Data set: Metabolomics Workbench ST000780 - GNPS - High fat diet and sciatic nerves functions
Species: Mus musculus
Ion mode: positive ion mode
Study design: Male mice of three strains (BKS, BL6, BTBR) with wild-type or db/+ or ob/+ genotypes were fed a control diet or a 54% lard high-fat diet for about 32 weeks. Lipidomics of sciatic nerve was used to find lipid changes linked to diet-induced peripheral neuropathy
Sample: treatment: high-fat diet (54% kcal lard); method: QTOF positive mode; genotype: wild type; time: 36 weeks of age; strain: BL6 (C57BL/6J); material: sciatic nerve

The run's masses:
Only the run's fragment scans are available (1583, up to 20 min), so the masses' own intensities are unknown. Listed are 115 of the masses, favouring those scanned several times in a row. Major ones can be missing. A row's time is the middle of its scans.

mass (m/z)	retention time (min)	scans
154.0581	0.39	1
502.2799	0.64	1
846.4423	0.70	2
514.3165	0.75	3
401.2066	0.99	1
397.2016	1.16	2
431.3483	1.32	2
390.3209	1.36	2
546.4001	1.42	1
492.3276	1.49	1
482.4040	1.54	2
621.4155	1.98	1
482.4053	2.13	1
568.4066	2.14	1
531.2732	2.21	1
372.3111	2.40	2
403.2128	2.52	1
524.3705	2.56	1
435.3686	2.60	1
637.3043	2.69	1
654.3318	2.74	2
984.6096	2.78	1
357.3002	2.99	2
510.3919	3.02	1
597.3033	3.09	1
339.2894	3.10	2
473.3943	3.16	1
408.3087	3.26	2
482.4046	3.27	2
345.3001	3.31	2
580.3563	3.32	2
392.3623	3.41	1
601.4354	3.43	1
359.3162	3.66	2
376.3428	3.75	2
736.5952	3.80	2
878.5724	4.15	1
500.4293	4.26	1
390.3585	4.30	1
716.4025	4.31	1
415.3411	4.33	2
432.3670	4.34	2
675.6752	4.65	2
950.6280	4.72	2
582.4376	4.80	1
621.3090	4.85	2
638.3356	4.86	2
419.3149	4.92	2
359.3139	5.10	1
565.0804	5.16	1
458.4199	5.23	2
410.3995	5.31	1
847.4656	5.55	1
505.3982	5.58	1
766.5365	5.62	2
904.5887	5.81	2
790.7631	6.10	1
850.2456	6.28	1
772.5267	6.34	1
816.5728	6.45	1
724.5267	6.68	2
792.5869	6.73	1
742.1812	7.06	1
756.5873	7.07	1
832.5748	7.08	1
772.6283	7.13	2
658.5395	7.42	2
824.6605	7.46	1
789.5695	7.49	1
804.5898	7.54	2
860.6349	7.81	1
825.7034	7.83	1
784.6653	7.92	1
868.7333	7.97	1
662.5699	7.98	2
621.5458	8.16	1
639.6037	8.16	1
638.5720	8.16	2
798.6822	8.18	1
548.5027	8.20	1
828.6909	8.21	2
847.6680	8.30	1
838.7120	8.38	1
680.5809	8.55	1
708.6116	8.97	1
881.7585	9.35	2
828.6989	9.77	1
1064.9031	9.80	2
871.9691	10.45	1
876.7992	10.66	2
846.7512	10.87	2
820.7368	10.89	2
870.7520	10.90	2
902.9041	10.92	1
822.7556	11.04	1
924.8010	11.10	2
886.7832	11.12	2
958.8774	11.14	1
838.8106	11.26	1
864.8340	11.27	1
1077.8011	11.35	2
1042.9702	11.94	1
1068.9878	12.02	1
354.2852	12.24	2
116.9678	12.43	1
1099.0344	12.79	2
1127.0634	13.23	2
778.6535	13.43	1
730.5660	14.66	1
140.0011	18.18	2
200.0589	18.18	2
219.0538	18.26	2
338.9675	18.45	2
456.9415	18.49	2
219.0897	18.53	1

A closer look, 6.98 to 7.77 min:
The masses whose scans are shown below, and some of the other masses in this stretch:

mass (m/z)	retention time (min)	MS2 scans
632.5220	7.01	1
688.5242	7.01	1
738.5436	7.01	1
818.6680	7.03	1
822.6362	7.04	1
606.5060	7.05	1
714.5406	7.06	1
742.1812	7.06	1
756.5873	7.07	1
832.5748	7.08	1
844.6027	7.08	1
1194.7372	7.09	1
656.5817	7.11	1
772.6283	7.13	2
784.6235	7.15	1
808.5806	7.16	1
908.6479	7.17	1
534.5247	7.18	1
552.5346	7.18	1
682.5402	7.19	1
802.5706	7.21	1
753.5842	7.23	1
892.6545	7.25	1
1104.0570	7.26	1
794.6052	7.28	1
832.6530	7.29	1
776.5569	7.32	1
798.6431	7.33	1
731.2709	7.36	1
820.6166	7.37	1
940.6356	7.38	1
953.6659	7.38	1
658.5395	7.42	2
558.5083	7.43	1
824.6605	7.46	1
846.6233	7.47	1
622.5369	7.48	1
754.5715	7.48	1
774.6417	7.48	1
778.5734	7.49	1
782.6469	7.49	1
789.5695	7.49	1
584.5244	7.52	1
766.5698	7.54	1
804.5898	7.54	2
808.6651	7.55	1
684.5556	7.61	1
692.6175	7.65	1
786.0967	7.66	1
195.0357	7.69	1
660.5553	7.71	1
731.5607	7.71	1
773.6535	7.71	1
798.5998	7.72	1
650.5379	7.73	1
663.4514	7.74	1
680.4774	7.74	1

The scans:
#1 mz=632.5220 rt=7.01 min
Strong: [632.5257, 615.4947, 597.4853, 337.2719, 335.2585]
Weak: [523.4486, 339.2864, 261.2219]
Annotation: Assigned ions: 615.4947 C39H67O5+, 337.2719 C21H37O3+. Fragments are those of a diacylglycerol. Mass fits DG 18:2_18:3, C39H66O5, as [M+NH4]+. Double-bond positions are not determined.

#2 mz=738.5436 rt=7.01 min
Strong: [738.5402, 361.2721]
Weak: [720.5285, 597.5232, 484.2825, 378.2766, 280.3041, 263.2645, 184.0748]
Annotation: Fragment formulas: 720.5285 C42H75NO6P+, 597.5232 C40H69O3+, 484.2825 C25H43NO6P+, 361.2721 C23H37O3+, 184.0748 C12H10NO+. Composition C42H77NO7P+; not identified further. Estimated probability 1.00. Likely class: Glycerophospholipids.

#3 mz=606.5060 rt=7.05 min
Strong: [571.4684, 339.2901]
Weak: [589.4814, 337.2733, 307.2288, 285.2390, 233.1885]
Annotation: Peaks explained: 589.4814 C37H65O5+, 571.4684 C37H63O4+, 339.2901 C21H39O3+, 337.2733 C21H37O3+. DG 16:3_18:1, C37H64O5, [M+NH4]+; diacylglycerol by its class-specific fragments. Double-bond positions are not determined.

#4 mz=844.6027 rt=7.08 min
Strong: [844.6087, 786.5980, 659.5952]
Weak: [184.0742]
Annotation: Likely formula C46H86NO10P ([M+H]+, ion C46H87NO10P+). Estimated probability 1.00. Likely class: Glycerophospholipids.

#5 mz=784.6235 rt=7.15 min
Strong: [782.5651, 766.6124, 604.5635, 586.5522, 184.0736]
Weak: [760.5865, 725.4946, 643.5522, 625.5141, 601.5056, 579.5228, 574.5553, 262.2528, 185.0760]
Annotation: Peaks explained: 766.6124 C45H85NO6P+, 184.0736 C5H15NO4P+. Formula only (level 4): ion C45H87NO7P+; adduct uncertain.

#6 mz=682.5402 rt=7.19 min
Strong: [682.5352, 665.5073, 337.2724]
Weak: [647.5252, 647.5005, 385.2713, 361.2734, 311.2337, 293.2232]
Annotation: Peaks explained: 647.5005 C43H67O4+, 385.2713 C25H37O3+, 361.2734 C23H37O3+, 337.2724 C21H37O3+. DG 40:8, C43H68O5, [M+NH4]+; diacylglycerol by its class-specific fragments. Only the total of carbons and double bonds is known.

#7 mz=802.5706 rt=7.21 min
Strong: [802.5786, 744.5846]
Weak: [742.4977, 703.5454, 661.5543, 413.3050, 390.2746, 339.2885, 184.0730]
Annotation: Composition C47H81NO7P+; not identified further. Estimated probability 0.98. Likely class: Glycerophospholipids.

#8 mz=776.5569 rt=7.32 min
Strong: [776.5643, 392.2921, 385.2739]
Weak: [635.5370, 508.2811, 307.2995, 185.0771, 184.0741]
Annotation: Assigned product ions: 508.2811 C27H43NO6P+, 307.2995 C21H39O+, 184.0741 C5H15NO4P+. Composition C45H79NO7P+; not identified further. Estimated probability 1.00. Likely class: Glycerophospholipids.

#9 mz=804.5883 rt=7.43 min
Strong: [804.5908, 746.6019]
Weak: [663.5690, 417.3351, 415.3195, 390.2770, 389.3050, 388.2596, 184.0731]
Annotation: Composition C47H83NO7P+; not identified further. This scan alone may not settle the call.

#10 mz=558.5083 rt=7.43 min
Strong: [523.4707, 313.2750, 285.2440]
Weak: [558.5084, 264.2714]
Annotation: Peaks explained: 523.4707 C33H63O4+, 313.2750 C19H37O3+, 285.2440 C17H33O3+. Lipid: DG 14:0_16:0 (C33H64O5, [M+NH4]+). Branching and the place of the chain on the backbone are not determined.

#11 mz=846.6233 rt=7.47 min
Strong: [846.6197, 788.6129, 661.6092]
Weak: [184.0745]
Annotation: Likely formula C46H88NO10P ([M+H]+, ion C46H89NO10P+). Estimated probability 1.00. Likely class: Glycerophospholipids.

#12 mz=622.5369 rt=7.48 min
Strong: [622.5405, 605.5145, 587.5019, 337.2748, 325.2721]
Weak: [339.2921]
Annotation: Peaks explained: 605.5145 C38H69O5+, 587.5019 C38H67O4+, 337.2748 C21H37O3+, 325.2721 C20H37O3+. [M+NH4]+ of DG 17:1_18:2, C38H68O5 (rule-based lipid annotation).

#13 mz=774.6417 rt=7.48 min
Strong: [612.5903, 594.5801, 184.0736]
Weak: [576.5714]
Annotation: Mass differences fit C6H10O5 to 612.5903, C6H12O6 to 594.5801.

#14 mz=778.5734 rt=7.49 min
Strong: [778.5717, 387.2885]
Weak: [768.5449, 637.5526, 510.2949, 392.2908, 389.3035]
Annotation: Peaks explained: 392.2908 C20H43NO4P+, 387.2885 C25H39O3+. A weak lead: PE O-40:6, C45H80NO7P, [M+H]+. Estimated probability 0.55.

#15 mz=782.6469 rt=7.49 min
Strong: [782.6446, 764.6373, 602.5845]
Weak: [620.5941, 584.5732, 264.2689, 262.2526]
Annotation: Assigned product ions: 764.6373 C46H86NO7+, 602.5845 C40H76NO2+, 264.2689 C18H34N+, 262.2526 C18H32N+. Composition C46H88NO8+; not identified further. Estimated probability 1.00. Likely class: Sphingolipids.

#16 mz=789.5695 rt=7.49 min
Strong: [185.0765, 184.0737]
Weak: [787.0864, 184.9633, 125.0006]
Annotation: Fragments: 184.0737 C5H15NO4P+, 125.0006 C2H6O4P+. Best ion formula, uncertain: C42H82N2O9P+. Estimated probability 0.82.

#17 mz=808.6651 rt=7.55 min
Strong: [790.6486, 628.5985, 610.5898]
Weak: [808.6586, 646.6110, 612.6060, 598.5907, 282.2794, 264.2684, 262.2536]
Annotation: Fragments: 646.6110 C42H80NO3+, 264.2684 C18H34N+. Composition C48H90NO8+; not identified further. Estimated probability 1.00. Likely class: Sphingolipids.

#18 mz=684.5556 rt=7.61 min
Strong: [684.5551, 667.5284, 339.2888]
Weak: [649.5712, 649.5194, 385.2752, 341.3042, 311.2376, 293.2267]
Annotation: Assigned product ions: 667.5284 C43H71O5+, 385.2752 C25H37O3+, 339.2888 C21H39O3+. diacylglycerol; DG 18:1_22:6; C43H70O5; [M+NH4]+. Chain lengths come from the fragments; sn-positions and double-bond positions are open.

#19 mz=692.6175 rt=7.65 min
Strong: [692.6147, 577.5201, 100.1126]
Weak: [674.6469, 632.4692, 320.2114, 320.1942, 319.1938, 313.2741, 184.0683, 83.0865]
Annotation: Fragments: 577.5201 C37H69O4+, 313.2741 C19H37O3+, 100.1126 C6H14N+, 83.0865 C6H11+. Best ion formula, uncertain: C43H82NO5+. Estimated probability 0.65.

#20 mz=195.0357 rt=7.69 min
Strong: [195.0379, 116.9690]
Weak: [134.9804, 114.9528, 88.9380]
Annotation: Likely inorganic or metal-containing ion. Estimated probability 0.80.

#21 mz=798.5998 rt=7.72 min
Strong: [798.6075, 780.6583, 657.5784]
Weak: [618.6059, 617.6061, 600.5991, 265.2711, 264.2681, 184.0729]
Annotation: Assigned product ions: 264.2681 C18H34N+, 184.0729 C5H15NO4P+. Composition C45H85NO8P+; not identified further. Estimated probability 0.95. Likely class: Glycerophospholipids.

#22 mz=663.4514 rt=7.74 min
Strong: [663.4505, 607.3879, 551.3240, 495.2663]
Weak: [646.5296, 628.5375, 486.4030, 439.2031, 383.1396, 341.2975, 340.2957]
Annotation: The precursor loses C4H8 (butene) to 607.3879. C42H63O4P, seen as [M+H]+. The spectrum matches Tris(2,4-di-tert-butylphenyl)phosphate, CC(C)(C)c1ccc(OP(=O)(Oc2ccc(C(C)(C)C)cc2C(C)(C)C)Oc2ccc(C(C)(C)C)cc2C(C)(C)C)c(C(C)(C)C)c1 (MSI level 2). (Organic acids and derivatives / Organic phosphoric acids and derivatives)

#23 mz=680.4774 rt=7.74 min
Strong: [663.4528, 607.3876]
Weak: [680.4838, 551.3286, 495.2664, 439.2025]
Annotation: Comes out with scan 22, and together they fit one molecule, C42H63O4P, as [M+H]+ there and [M+NH4]+ here. Fragments: 663.4528 C42H64O4P+, 607.3876 C38H56O4P+, 551.3286 C34H48O4P+, 495.2664 C30H40O4P+, 439.2025 C26H32O4P+. [M+NH4]+ of C42H63O4P, probably Tris(2,4-di-tert-butylphenyl)phosphate, CC(C)(C)c1ccc(OP(=O)(Oc2ccc(C(C)(C)C)cc2C(C)(C)C)Oc2ccc(C(C)(C)C)cc2C(C)(C)C)c(C(C)(C)C)c1. Estimated probability 0.73. Likely class: Organic phosphoric acids and derivatives.
Candidates for C42H63O4P [M+NH4]+, with the chance of each:
- Tris(2,4-di-tert-butylphenyl)phosphate, CC(C)(C)c1ccc(OP(=O)(Oc2ccc(C(C)(C)C)cc2C(C)(C)C)Oc2ccc(C(C)(C)C)cc2C(C)(C)C)c(C(C)(C)C)c1, p=0.73
- tris(3,5-ditert-butylphenyl) phosphate, CC(C)(C)c1cc(OP(=O)(Oc2cc(C(C)(C)C)cc(C(C)(C)C)c2)Oc2cc(C(C)(C)C)cc(C(C)(C)C)c2)cc(C(C)(C)C)c1, p=0.04
- not listed, p=0.23

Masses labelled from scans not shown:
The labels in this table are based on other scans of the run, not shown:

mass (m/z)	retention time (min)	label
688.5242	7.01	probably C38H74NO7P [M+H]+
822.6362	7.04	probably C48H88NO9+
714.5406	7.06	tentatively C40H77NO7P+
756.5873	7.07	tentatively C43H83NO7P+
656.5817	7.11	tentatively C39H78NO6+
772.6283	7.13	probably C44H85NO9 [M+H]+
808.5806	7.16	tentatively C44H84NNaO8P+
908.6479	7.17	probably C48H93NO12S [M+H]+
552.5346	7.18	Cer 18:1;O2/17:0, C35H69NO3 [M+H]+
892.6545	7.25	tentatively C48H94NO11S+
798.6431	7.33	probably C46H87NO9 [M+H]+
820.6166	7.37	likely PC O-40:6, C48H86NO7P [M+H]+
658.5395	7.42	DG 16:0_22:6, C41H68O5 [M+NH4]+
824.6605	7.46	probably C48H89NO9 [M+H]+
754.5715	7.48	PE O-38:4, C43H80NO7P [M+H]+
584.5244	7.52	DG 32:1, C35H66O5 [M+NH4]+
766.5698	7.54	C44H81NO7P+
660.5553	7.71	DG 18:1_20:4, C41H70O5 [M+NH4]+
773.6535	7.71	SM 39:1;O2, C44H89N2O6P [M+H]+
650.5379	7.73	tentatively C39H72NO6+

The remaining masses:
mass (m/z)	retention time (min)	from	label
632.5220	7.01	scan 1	DG 18:2_18:3, C39H66O5 [M+NH4]+
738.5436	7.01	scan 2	C42H77NO7P+
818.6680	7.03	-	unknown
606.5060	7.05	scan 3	DG 16:3_18:1, C37H64O5 [M+NH4]+
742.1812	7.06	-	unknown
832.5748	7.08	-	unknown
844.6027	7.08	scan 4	probably C46H86NO10P [M+H]+
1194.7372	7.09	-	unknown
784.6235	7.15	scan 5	C45H87NO7P+
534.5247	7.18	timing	probably [M+H-H2O]+ of the molecule that gives 552.5346 (Cer 18:1;O2/17:0)
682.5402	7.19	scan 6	DG 40:8, C43H68O5 [M+NH4]+
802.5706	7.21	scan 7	C47H81NO7P+
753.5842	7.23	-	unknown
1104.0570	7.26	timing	probably [2M+H]+ of the molecule that gives 552.5346 (Cer 18:1;O2/17:0)
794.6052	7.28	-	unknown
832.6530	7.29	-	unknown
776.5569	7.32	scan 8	C45H79NO7P+
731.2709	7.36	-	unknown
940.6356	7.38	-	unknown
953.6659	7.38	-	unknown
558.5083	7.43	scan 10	DG 14:0_16:0, C33H64O5 [M+NH4]+
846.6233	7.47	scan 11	probably C46H88NO10P [M+H]+
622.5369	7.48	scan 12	DG 17:1_18:2, C38H68O5 [M+NH4]+
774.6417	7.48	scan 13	unknown
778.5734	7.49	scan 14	tentatively PE O-40:6, C45H80NO7P [M+H]+
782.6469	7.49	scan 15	C46H88NO8+
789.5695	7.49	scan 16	tentatively C42H82N2O9P+
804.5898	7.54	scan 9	probably C47H83NO7P+
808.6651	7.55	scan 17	C48H90NO8+
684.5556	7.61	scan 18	DG 18:1_22:6, C43H70O5 [M+NH4]+
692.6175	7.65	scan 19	tentatively C43H82NO5+
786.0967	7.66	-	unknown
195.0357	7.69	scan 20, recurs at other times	probably an inorganic or metal-containing ion (perhaps background, or a peak's tail)
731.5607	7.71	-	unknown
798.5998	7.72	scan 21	C45H85NO8P+
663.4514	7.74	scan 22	putatively Tris(2,4-di-tert-butylphenyl)phosphate, C42H63O4P [M+H]+, usually a lab contaminant
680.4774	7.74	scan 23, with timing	probably [M+NH4]+ of the molecule that gives 663.4514 (putatively Tris(2,4-di-tert-butylphenyl)phosphate), usually a lab contaminant

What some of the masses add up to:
- At 7.18 min, 3 masses probably come from one molecule, Cer 18:1;O2/17:0 (C35H69NO3): 552.5346 [M+H]+, 534.5247 [M+H-H2O]+ and 1104.0570 [2M+H]+.
- At 7.74 min, 2 masses probably come from one molecule, putatively Tris(2,4-di-tert-butylphenyl)phosphate (C42H63O4P), usually a lab contaminant: 663.4514 [M+H]+ and 680.4774 [M+NH4]+.